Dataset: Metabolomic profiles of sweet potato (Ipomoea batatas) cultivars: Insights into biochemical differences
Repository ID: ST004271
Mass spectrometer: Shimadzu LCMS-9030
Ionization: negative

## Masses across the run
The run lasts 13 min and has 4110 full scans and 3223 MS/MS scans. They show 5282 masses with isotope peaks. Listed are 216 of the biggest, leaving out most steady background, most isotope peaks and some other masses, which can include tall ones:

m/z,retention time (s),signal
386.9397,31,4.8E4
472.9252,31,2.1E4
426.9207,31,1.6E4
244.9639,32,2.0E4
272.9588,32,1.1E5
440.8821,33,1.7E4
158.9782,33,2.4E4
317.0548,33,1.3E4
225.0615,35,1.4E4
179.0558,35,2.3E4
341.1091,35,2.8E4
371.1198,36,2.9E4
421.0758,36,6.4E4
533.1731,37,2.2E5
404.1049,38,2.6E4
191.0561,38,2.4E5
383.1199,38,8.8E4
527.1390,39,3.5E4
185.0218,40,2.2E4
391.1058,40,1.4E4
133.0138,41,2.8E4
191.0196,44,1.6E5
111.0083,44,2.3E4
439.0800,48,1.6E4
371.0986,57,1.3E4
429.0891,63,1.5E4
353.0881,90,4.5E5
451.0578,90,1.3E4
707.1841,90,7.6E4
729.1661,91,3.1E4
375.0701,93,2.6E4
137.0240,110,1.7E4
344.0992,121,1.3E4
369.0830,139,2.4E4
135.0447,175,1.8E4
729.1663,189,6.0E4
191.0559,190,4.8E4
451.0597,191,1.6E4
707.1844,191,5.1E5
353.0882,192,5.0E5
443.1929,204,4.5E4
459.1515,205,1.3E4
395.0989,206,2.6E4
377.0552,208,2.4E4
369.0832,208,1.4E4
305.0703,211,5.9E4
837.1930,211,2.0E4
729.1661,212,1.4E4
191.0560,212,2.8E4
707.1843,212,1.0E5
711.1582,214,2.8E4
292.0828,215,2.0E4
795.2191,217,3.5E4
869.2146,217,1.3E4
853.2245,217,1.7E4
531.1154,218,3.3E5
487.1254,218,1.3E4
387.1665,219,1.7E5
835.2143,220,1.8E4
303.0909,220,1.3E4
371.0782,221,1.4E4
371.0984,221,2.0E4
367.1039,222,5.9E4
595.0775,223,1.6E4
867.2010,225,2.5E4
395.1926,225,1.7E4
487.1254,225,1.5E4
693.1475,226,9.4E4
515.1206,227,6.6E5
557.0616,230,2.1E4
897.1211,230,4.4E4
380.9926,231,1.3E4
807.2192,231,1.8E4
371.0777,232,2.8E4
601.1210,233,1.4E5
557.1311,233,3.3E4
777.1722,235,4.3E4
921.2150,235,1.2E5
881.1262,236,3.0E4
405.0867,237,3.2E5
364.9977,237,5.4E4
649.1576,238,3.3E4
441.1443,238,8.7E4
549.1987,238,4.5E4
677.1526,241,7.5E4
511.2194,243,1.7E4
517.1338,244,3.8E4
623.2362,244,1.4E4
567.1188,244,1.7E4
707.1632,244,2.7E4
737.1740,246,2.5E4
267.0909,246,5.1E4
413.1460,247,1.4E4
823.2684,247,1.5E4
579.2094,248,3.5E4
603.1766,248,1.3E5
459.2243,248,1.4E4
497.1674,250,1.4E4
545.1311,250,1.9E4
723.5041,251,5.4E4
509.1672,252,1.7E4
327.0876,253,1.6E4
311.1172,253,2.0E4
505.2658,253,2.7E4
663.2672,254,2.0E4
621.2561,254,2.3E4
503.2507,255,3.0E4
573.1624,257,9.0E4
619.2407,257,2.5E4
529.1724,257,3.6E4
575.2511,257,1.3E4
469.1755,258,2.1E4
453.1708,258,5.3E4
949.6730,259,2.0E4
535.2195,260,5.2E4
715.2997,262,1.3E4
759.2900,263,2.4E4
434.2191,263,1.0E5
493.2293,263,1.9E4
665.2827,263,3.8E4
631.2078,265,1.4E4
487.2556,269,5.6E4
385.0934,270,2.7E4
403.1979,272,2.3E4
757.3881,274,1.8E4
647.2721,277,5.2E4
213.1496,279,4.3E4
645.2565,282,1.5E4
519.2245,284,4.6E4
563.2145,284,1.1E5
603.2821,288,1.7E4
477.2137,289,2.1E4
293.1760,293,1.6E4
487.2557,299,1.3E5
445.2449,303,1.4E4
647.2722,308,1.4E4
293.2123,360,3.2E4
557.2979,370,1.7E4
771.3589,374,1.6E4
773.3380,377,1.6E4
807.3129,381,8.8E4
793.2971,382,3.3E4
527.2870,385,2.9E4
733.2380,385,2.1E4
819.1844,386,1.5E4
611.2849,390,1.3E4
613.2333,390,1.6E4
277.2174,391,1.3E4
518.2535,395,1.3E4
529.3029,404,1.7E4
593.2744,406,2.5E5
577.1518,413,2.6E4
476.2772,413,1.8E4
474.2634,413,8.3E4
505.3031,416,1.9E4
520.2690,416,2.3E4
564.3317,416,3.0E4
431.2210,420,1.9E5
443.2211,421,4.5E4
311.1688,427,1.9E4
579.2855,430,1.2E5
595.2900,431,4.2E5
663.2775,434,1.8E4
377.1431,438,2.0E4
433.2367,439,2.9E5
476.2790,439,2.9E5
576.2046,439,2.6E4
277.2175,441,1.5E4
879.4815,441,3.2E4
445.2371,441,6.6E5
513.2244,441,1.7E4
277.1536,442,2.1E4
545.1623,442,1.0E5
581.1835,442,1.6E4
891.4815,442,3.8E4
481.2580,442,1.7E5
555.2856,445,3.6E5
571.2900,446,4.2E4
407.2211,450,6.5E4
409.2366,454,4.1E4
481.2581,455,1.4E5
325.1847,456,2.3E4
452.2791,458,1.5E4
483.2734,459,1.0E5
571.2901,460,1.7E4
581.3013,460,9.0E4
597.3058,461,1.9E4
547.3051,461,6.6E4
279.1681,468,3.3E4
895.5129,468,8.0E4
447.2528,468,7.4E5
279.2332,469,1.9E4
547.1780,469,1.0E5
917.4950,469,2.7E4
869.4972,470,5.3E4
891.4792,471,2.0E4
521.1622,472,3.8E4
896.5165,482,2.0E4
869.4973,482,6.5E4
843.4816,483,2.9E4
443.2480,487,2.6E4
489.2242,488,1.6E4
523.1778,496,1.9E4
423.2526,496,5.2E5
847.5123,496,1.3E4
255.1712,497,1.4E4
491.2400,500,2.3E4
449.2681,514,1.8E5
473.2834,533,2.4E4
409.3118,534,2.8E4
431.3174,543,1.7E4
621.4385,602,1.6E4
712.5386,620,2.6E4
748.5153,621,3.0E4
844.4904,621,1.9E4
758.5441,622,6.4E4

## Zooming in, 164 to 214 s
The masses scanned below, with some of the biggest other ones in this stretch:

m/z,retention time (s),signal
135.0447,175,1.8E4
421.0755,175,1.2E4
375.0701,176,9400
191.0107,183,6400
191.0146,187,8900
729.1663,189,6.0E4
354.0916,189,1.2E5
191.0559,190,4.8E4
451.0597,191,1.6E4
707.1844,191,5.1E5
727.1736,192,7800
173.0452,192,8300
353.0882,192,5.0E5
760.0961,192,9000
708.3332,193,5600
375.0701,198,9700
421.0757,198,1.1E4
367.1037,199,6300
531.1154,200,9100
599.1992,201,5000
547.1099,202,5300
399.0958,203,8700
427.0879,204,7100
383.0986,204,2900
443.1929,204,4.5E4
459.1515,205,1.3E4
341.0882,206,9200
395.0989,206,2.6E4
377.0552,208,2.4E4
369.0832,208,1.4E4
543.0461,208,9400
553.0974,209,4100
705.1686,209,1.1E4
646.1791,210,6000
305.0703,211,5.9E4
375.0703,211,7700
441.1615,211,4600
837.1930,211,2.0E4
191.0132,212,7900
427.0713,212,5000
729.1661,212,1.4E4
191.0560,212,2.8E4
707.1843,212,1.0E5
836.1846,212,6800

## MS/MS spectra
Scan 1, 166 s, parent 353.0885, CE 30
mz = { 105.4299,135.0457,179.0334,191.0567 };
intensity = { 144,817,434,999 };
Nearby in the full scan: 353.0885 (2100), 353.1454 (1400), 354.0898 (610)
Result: Best ion formula, uncertain: C16H17O9-. A better scan would help confirm this.

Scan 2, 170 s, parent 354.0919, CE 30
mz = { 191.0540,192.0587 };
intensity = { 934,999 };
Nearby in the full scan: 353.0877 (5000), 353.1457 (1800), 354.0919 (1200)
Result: Ion formula C16H17O9-; adduct and structure open. What was isolated is the M+1 isotope of that ion.

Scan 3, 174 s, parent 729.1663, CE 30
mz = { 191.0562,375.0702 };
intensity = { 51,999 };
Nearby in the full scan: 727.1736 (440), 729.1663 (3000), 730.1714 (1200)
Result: Comes out with scan 1, and together they fit one molecule, C16H18O9, as [M-H]- there and [2M+Na-2H]- here. So this ion is probably C32H34NaO18-.

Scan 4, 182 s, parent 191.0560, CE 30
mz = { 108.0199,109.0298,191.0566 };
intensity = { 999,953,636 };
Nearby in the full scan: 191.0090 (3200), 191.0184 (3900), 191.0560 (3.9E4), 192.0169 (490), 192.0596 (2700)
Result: Ion formula C7H11O6-; adduct and structure open. Possibly formed in the source.

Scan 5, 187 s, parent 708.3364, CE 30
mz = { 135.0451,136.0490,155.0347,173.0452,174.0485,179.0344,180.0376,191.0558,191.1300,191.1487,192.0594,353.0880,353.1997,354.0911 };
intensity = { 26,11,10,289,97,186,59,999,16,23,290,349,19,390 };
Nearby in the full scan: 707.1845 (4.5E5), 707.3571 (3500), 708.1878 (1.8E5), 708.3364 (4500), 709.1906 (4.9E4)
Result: No annotation. The spectrum may be mixed.

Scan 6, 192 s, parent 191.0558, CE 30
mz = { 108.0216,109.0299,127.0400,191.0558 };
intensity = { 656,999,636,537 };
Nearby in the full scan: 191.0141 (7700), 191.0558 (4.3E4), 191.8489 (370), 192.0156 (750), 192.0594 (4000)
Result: Assigned product ions: 127.0400 C6H7O3-, 109.0299 C6H5O2-. Ion formula C7H11O6-; adduct and structure open. Possibly formed in the source.

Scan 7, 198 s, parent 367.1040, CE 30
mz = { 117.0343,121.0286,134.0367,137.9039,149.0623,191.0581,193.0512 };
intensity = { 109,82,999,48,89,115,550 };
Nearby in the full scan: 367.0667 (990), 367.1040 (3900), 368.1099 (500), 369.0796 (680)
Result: Assigned ions: 193.0512 C10H9O4-, 117.0343 C8H5O-. Level 2: 3-O-Feruloylquinic acid | C17H20O9 | [M-H]- | c1(C=CC(=O)OC2CC(O)(C(=O)O)CC(O)C2O)ccc(O)c(OC)c1. Class: Organic oxygen compounds / Organooxygen compounds.

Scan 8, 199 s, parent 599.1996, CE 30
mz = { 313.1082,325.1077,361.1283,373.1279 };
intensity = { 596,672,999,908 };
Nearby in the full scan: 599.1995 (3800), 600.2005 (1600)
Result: Likely formula C26H34O13 ([M+HCOO]-, ion C27H35O15-).

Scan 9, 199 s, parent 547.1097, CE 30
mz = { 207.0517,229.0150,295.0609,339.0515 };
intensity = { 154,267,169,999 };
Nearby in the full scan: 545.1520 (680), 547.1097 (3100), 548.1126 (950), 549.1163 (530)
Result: Ion formula C25H23O14-; adduct and structure open. A better scan would help confirm this.

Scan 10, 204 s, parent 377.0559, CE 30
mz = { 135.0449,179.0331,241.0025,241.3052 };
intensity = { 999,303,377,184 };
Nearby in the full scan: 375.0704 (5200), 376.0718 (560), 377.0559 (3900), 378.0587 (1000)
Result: Assigned ions: 241.0025 C6H9O8S-, 135.0449 C8H7O2-. Ion formula C14H17O10S-; adduct and structure open. Class: Organooxygen compounds.

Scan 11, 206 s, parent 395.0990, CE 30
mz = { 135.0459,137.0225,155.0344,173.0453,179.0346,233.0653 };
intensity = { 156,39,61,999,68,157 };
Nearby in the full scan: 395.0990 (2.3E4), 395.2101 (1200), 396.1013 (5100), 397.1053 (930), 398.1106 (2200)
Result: [M-H]- of C18H20O10; a weak lead is CC(=O)OC1C(O)CC(O)(C(=O)O)CC1OC(=O)C=Cc1ccc(O)c(O)c1 or something close to it. Class: Organooxygen compounds.
Structure candidates for C18H20O10 [M-H]-, most likely first: CC(=O)OC1C(O)CC(O)(C(=O)O)CC1OC(=O)C=Cc1ccc(O)c(O)c1 (0.35); CC(=O)OC1(C(=O)O)CC(O)C(OC(=O)C=Cc2ccc(O)c(O)c2)C(O)C1 (0.06); CC(=O)OC1CC(O)(C(=O)O)CC(O)C1OC(=O)C=Cc1ccc(O)c(O)c1 (in silico) (0.05); something else (0.54)

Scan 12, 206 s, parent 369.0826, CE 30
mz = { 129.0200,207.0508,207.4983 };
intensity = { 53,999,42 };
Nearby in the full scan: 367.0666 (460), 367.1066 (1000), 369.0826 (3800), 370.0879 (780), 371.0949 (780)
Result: Fragments: 207.0508 C7H11O7-, 129.0200 C5H5O4-. Likely formula C16H18O10 ([M-H]-, ion C16H17O10-).
Structure candidates for C16H18O10 [M-H]-, most likely first: O=C(C=Cc1ccc(O)c(O)c1)OC1CC(O)(C(=O)O)C(O)C(O)C1O (0.12); O=C(C=Cc1ccc(O)c(O)c1)OC1C(O)C(O)CC(O)(C(=O)O)C1O (in silico) (0.06); something else (0.82)

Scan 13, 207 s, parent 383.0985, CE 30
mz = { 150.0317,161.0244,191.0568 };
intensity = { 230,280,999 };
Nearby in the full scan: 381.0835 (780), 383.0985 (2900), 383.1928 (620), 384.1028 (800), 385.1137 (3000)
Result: Ion formula C17H19O10-; adduct and structure open.

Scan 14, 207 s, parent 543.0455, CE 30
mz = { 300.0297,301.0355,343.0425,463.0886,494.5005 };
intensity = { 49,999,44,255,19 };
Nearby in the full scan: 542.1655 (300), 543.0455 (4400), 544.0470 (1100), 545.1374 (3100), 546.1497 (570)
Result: Assigned ions: 463.0886 C21H19O12-, 301.0355 C15H9O7-. Likely formula C21H20O15S ([M-H]-, ion C21H19O15S-). Class: Flavonoids.

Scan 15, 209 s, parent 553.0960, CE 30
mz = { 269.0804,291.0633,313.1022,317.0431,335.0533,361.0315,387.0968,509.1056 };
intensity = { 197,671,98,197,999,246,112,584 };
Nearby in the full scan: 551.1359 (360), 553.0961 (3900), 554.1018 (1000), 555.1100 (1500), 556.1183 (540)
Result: Likely formula C25H24O13 ([M+Na-2H]-, ion C25H22NaO13-). Another ion of the same compound would help confirm this.

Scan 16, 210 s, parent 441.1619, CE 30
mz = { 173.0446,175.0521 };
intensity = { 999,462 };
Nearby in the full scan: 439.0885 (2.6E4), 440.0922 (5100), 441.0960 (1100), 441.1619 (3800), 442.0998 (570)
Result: Best ion formula, uncertain: C17H29O13-. A better scan would help confirm this.
Structure candidates for C16H28O11 [M+HCOO]-, most likely first: CCC(C)C(=O)OC1OC(COC2OCC(O)C(O)C2O)C(O)C(O)C1O (0.20); something else (0.80)

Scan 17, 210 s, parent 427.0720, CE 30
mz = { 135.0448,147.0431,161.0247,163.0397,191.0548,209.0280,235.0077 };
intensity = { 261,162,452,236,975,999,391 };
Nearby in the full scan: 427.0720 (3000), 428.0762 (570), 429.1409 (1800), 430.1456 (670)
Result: Peaks explained: 209.0280 C10H9O3S-, 191.0548 C7H11O6-, 161.0247 C9H5O3-, 135.0448 C8H7O2-. Ion formula C18H19O10S-; adduct and structure open.

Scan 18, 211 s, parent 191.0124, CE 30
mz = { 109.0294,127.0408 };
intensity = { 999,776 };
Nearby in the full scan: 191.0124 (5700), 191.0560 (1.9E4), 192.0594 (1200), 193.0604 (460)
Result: Best ion formula, uncertain: C7H8ClO4-. The spectrum may be mixed.

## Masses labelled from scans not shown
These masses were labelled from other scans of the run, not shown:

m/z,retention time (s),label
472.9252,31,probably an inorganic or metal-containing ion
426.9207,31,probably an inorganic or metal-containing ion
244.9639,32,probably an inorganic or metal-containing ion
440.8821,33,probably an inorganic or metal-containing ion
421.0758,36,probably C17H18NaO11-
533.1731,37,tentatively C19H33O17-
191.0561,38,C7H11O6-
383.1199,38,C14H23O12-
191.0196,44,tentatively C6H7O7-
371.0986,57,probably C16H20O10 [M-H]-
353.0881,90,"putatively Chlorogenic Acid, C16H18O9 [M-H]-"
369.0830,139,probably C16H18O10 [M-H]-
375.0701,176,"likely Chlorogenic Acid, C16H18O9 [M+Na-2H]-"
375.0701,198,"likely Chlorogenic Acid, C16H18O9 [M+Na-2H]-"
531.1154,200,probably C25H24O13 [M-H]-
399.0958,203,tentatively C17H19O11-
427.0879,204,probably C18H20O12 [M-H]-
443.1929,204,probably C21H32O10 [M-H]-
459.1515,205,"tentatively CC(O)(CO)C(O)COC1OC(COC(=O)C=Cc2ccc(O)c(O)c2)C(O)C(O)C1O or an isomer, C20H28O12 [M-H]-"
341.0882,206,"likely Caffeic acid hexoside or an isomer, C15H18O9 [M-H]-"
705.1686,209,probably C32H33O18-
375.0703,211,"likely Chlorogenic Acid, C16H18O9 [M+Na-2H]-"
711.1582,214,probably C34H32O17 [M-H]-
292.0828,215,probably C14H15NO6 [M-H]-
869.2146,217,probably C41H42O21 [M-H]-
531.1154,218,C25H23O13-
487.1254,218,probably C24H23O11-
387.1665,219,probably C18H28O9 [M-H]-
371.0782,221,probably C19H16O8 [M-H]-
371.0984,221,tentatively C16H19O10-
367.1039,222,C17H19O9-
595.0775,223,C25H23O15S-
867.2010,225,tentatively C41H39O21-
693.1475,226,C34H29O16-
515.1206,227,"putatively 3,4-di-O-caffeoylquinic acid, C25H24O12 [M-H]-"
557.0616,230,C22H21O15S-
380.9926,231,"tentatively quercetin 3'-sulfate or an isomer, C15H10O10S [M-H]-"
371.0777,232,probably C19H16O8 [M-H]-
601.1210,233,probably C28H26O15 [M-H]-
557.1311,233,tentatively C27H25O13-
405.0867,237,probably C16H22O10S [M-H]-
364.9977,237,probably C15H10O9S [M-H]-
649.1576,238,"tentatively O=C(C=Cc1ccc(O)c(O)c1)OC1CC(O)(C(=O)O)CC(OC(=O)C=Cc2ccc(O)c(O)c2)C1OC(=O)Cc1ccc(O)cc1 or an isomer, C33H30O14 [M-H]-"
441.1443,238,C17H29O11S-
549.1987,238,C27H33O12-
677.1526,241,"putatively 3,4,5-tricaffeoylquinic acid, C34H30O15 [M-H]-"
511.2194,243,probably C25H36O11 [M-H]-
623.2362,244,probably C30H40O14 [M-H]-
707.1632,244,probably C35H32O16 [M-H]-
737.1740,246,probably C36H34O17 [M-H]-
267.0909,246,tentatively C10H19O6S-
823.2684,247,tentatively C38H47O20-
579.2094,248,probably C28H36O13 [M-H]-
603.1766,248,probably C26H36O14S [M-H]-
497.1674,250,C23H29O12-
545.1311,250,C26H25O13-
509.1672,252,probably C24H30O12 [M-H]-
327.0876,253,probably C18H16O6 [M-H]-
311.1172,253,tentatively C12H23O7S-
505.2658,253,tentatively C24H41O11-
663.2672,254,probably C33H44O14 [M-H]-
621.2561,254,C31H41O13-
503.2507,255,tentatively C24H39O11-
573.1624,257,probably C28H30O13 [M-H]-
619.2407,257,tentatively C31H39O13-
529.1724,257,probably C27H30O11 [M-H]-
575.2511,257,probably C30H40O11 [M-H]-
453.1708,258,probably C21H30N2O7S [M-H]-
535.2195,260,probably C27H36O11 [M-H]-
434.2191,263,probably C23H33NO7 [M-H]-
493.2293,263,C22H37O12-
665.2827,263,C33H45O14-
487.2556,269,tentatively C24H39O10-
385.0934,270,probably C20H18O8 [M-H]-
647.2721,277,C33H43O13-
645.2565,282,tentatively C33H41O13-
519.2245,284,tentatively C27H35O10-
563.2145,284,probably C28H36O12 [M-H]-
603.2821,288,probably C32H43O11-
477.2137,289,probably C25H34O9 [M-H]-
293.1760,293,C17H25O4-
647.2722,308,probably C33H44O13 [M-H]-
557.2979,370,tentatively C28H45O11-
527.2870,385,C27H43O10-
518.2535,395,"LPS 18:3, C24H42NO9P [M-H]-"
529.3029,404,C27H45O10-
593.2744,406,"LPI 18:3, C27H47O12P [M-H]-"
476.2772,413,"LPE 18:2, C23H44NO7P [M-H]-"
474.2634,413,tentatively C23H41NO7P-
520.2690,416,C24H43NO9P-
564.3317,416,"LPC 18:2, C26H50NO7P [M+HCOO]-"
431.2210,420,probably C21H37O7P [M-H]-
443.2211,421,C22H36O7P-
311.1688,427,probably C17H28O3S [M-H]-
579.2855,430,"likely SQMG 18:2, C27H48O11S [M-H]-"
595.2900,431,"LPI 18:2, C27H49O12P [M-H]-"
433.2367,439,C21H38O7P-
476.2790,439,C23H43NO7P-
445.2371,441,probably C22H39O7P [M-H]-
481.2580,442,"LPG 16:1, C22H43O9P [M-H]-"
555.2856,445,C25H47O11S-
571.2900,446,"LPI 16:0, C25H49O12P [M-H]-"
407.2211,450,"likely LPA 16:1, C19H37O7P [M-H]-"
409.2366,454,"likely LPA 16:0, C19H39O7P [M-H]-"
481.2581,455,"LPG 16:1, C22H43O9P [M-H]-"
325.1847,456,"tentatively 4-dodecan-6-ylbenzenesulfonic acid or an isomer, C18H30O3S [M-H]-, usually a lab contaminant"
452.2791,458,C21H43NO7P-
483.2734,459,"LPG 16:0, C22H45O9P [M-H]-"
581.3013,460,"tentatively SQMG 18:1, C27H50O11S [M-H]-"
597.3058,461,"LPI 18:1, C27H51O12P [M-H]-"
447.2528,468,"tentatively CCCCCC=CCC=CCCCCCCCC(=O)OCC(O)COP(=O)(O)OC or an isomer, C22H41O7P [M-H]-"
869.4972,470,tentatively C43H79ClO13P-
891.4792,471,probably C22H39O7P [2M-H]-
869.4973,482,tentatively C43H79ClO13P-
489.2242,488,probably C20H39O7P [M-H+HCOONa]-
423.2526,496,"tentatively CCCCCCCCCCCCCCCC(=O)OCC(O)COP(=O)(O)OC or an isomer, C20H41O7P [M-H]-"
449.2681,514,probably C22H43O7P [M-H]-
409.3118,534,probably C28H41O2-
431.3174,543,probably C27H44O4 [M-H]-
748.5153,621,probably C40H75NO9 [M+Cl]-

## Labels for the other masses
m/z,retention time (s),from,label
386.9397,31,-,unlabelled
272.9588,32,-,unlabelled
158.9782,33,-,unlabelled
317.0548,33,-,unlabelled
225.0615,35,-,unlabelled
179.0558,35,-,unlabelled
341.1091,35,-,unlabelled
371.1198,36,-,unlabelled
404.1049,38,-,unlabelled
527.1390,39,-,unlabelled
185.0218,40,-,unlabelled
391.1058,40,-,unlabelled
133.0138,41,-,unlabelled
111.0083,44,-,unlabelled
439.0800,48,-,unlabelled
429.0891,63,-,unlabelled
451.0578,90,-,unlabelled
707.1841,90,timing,probably [2M-H]- of the molecule that gives 353.0881 (putatively Chlorogenic Acid)
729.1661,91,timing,probably [2M+Na-2H]- of the molecule that gives 353.0881 (putatively Chlorogenic Acid)
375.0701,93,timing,probably [M+Na-2H]- of the molecule that gives 353.0881 (putatively Chlorogenic Acid)
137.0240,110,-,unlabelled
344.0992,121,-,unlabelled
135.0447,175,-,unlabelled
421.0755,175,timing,probably [M-H+HCOONa]- of the molecule that gives 375.0701 (likely Chlorogenic Acid)
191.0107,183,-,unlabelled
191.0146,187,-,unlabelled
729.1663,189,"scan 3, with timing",probably [2M+Na-2H]- of the molecule that gives 353.0882 (tentatively C16H18O9)
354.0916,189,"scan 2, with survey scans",probably an isotope peak of 353.0882
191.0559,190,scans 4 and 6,probably C7H11O6-
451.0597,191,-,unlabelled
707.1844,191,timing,probably [2M-H]- of the molecule that gives 353.0882 (tentatively C16H18O9)
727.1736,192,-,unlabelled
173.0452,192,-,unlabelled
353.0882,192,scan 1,"tentatively C16H17O9-, which with 707.1844 and 729.1663 fits [M-H]- of C16H18O9"
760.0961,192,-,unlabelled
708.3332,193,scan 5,unlabelled
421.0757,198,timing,probably [M-H+HCOONa]- of the molecule that gives 375.0701 (likely Chlorogenic Acid)
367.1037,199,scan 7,"putatively 3-O-Feruloylquinic acid, C17H20O9 [M-H]-"
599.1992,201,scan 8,probably C26H34O13 [M+HCOO]-
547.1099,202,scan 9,probably C25H23O14-
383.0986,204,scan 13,probably C17H19O10-
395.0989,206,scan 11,"tentatively CC(=O)OC1C(O)CC(O)(C(=O)O)CC1OC(=O)C=Cc1ccc(O)c(O)c1 or an isomer, C18H20O10 [M-H]-"
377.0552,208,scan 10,C14H17O10S-
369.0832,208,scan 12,probably C16H18O10 [M-H]-
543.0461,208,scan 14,probably C21H20O15S [M-H]-
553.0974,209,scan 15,probably C25H24O13 [M+Na-2H]-
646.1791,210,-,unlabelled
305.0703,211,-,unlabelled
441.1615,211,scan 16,tentatively C17H29O13-
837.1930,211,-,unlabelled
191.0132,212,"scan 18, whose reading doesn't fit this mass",unlabelled
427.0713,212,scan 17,C18H19O10S-
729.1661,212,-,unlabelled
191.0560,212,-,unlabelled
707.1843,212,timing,probably [2M-H]- of the molecule that gives 375.0703 (likely Chlorogenic Acid)
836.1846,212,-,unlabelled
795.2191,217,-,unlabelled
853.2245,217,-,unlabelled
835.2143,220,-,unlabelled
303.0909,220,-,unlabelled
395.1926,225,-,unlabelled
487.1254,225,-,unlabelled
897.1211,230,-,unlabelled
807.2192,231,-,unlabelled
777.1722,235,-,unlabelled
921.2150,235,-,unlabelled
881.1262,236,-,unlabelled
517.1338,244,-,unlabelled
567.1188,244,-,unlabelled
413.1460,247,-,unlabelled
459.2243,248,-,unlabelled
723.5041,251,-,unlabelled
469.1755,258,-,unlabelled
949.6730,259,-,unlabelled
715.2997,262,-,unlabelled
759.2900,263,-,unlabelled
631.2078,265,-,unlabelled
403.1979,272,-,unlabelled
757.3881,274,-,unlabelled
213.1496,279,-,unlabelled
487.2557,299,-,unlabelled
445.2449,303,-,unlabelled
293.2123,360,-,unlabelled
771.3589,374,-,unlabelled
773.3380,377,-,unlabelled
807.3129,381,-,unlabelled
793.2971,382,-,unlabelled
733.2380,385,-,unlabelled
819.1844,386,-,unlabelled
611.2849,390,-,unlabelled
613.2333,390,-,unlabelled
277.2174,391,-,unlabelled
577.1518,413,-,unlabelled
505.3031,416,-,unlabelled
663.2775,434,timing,probably [M-H+HCOONa]- of the molecule that gives 595.2900 (LPI 18:2)
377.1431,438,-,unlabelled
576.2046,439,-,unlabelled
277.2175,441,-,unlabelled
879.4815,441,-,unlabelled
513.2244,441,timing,probably [M-H+HCOONa]- of the molecule that gives 445.2371 (C22H39O7P)
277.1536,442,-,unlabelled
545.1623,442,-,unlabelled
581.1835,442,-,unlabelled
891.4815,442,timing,probably [2M-H]- of the molecule that gives 445.2371 (C22H39O7P)
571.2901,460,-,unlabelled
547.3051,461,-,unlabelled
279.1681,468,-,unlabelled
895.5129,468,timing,probably [2M-H]- of the molecule that gives 447.2528 (tentatively CCCCCC=CCC=CCCCCCCCC(=O)OCC(O)COP(=O)(O)OC or an isomer)
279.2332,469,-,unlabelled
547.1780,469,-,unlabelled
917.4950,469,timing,probably [2M+Na-2H]- of the molecule that gives 447.2528 (tentatively CCCCCC=CCC=CCCCCCCCC(=O)OCC(O)COP(=O)(O)OC or an isomer)
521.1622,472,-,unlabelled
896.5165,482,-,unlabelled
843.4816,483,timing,probably [2M-H]- of the molecule that gives 489.2242 (C20H39O7P)
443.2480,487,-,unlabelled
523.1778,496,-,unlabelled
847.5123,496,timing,probably [2M-H]- of the molecule that gives 423.2526 (tentatively CCCCCCCCCCCCCCCC(=O)OCC(O)COP(=O)(O)OC or an isomer)
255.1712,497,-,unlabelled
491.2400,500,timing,probably [M-H+HCOONa]- of the molecule that gives 423.2526 (tentatively CCCCCCCCCCCCCCCC(=O)OCC(O)COP(=O)(O)OC or an isomer)
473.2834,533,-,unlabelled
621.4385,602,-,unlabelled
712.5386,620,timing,probably [M-H]- of the molecule that gives 748.5153 (C40H75NO9)
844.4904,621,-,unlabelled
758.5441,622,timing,probably [M+HCOO]- of the molecule that gives 748.5153 (C40H75NO9)

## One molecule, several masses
- At 90 s, 4 masses probably come from one molecule, putatively Chlorogenic Acid (C16H18O9): 353.0881 [M-H]-, 375.0701 [M+Na-2H]-, 707.1841 [2M-H]- and 729.1661 [2M+Na-2H]-.
- At 176 s, 2 masses probably come from one molecule, likely Chlorogenic Acid (C16H18O9): 375.0701 [M+Na-2H]- and 421.0755 [M-H+HCOONa]-.
- At 192 s, 3 masses probably come from one molecule, C16H18O9: 353.0882 [M-H]-, 707.1844 [2M-H]- and 729.1663 [2M+Na-2H]-.
- At 198 s, 2 masses probably come from one molecule, likely Chlorogenic Acid (C16H18O9): 375.0701 [M+Na-2H]- and 421.0757 [M-H+HCOONa]-.
- At 211 s, 2 masses probably come from one molecule, likely Chlorogenic Acid (C16H18O9): 375.0703 [M+Na-2H]- and 707.1843 [2M-H]-.
- At 431 s, 2 masses probably come from one molecule, LPI 18:2 (C27H49O12P): 595.2900 [M-H]- and 663.2775 [M-H+HCOONa]-.
- At 441 s, 3 masses probably come from one molecule, C22H39O7P: 445.2371 [M-H]-, 513.2244 [M-H+HCOONa]- and 891.4815 [2M-H]-.
- At 468 s, 3 masses probably come from one molecule, tentatively CCCCCC=CCC=CCCCCCCCC(=O)OCC(O)COP(=O)(O)OC or an isomer (C22H41O7P): 447.2528 [M-H]-, 895.5129 [2M-H]- and 917.4950 [2M+Na-2H]-.
- At 488 s, 2 masses probably come from one molecule, C20H39O7P: 489.2242 [M-H+HCOONa]- and 843.4816 [2M-H]-.
- At 496 s, 3 masses probably come from one molecule, tentatively CCCCCCCCCCCCCCCC(=O)OCC(O)COP(=O)(O)OC or an isomer (C20H41O7P): 423.2526 [M-H]-, 491.2400 [M-H+HCOONa]- and 847.5123 [2M-H]-.
- At 621 s, 3 masses probably come from one molecule, C40H75NO9: 748.5153 [M+Cl]-, 712.5386 [M-H]- and 758.5441 [M+HCOO]-.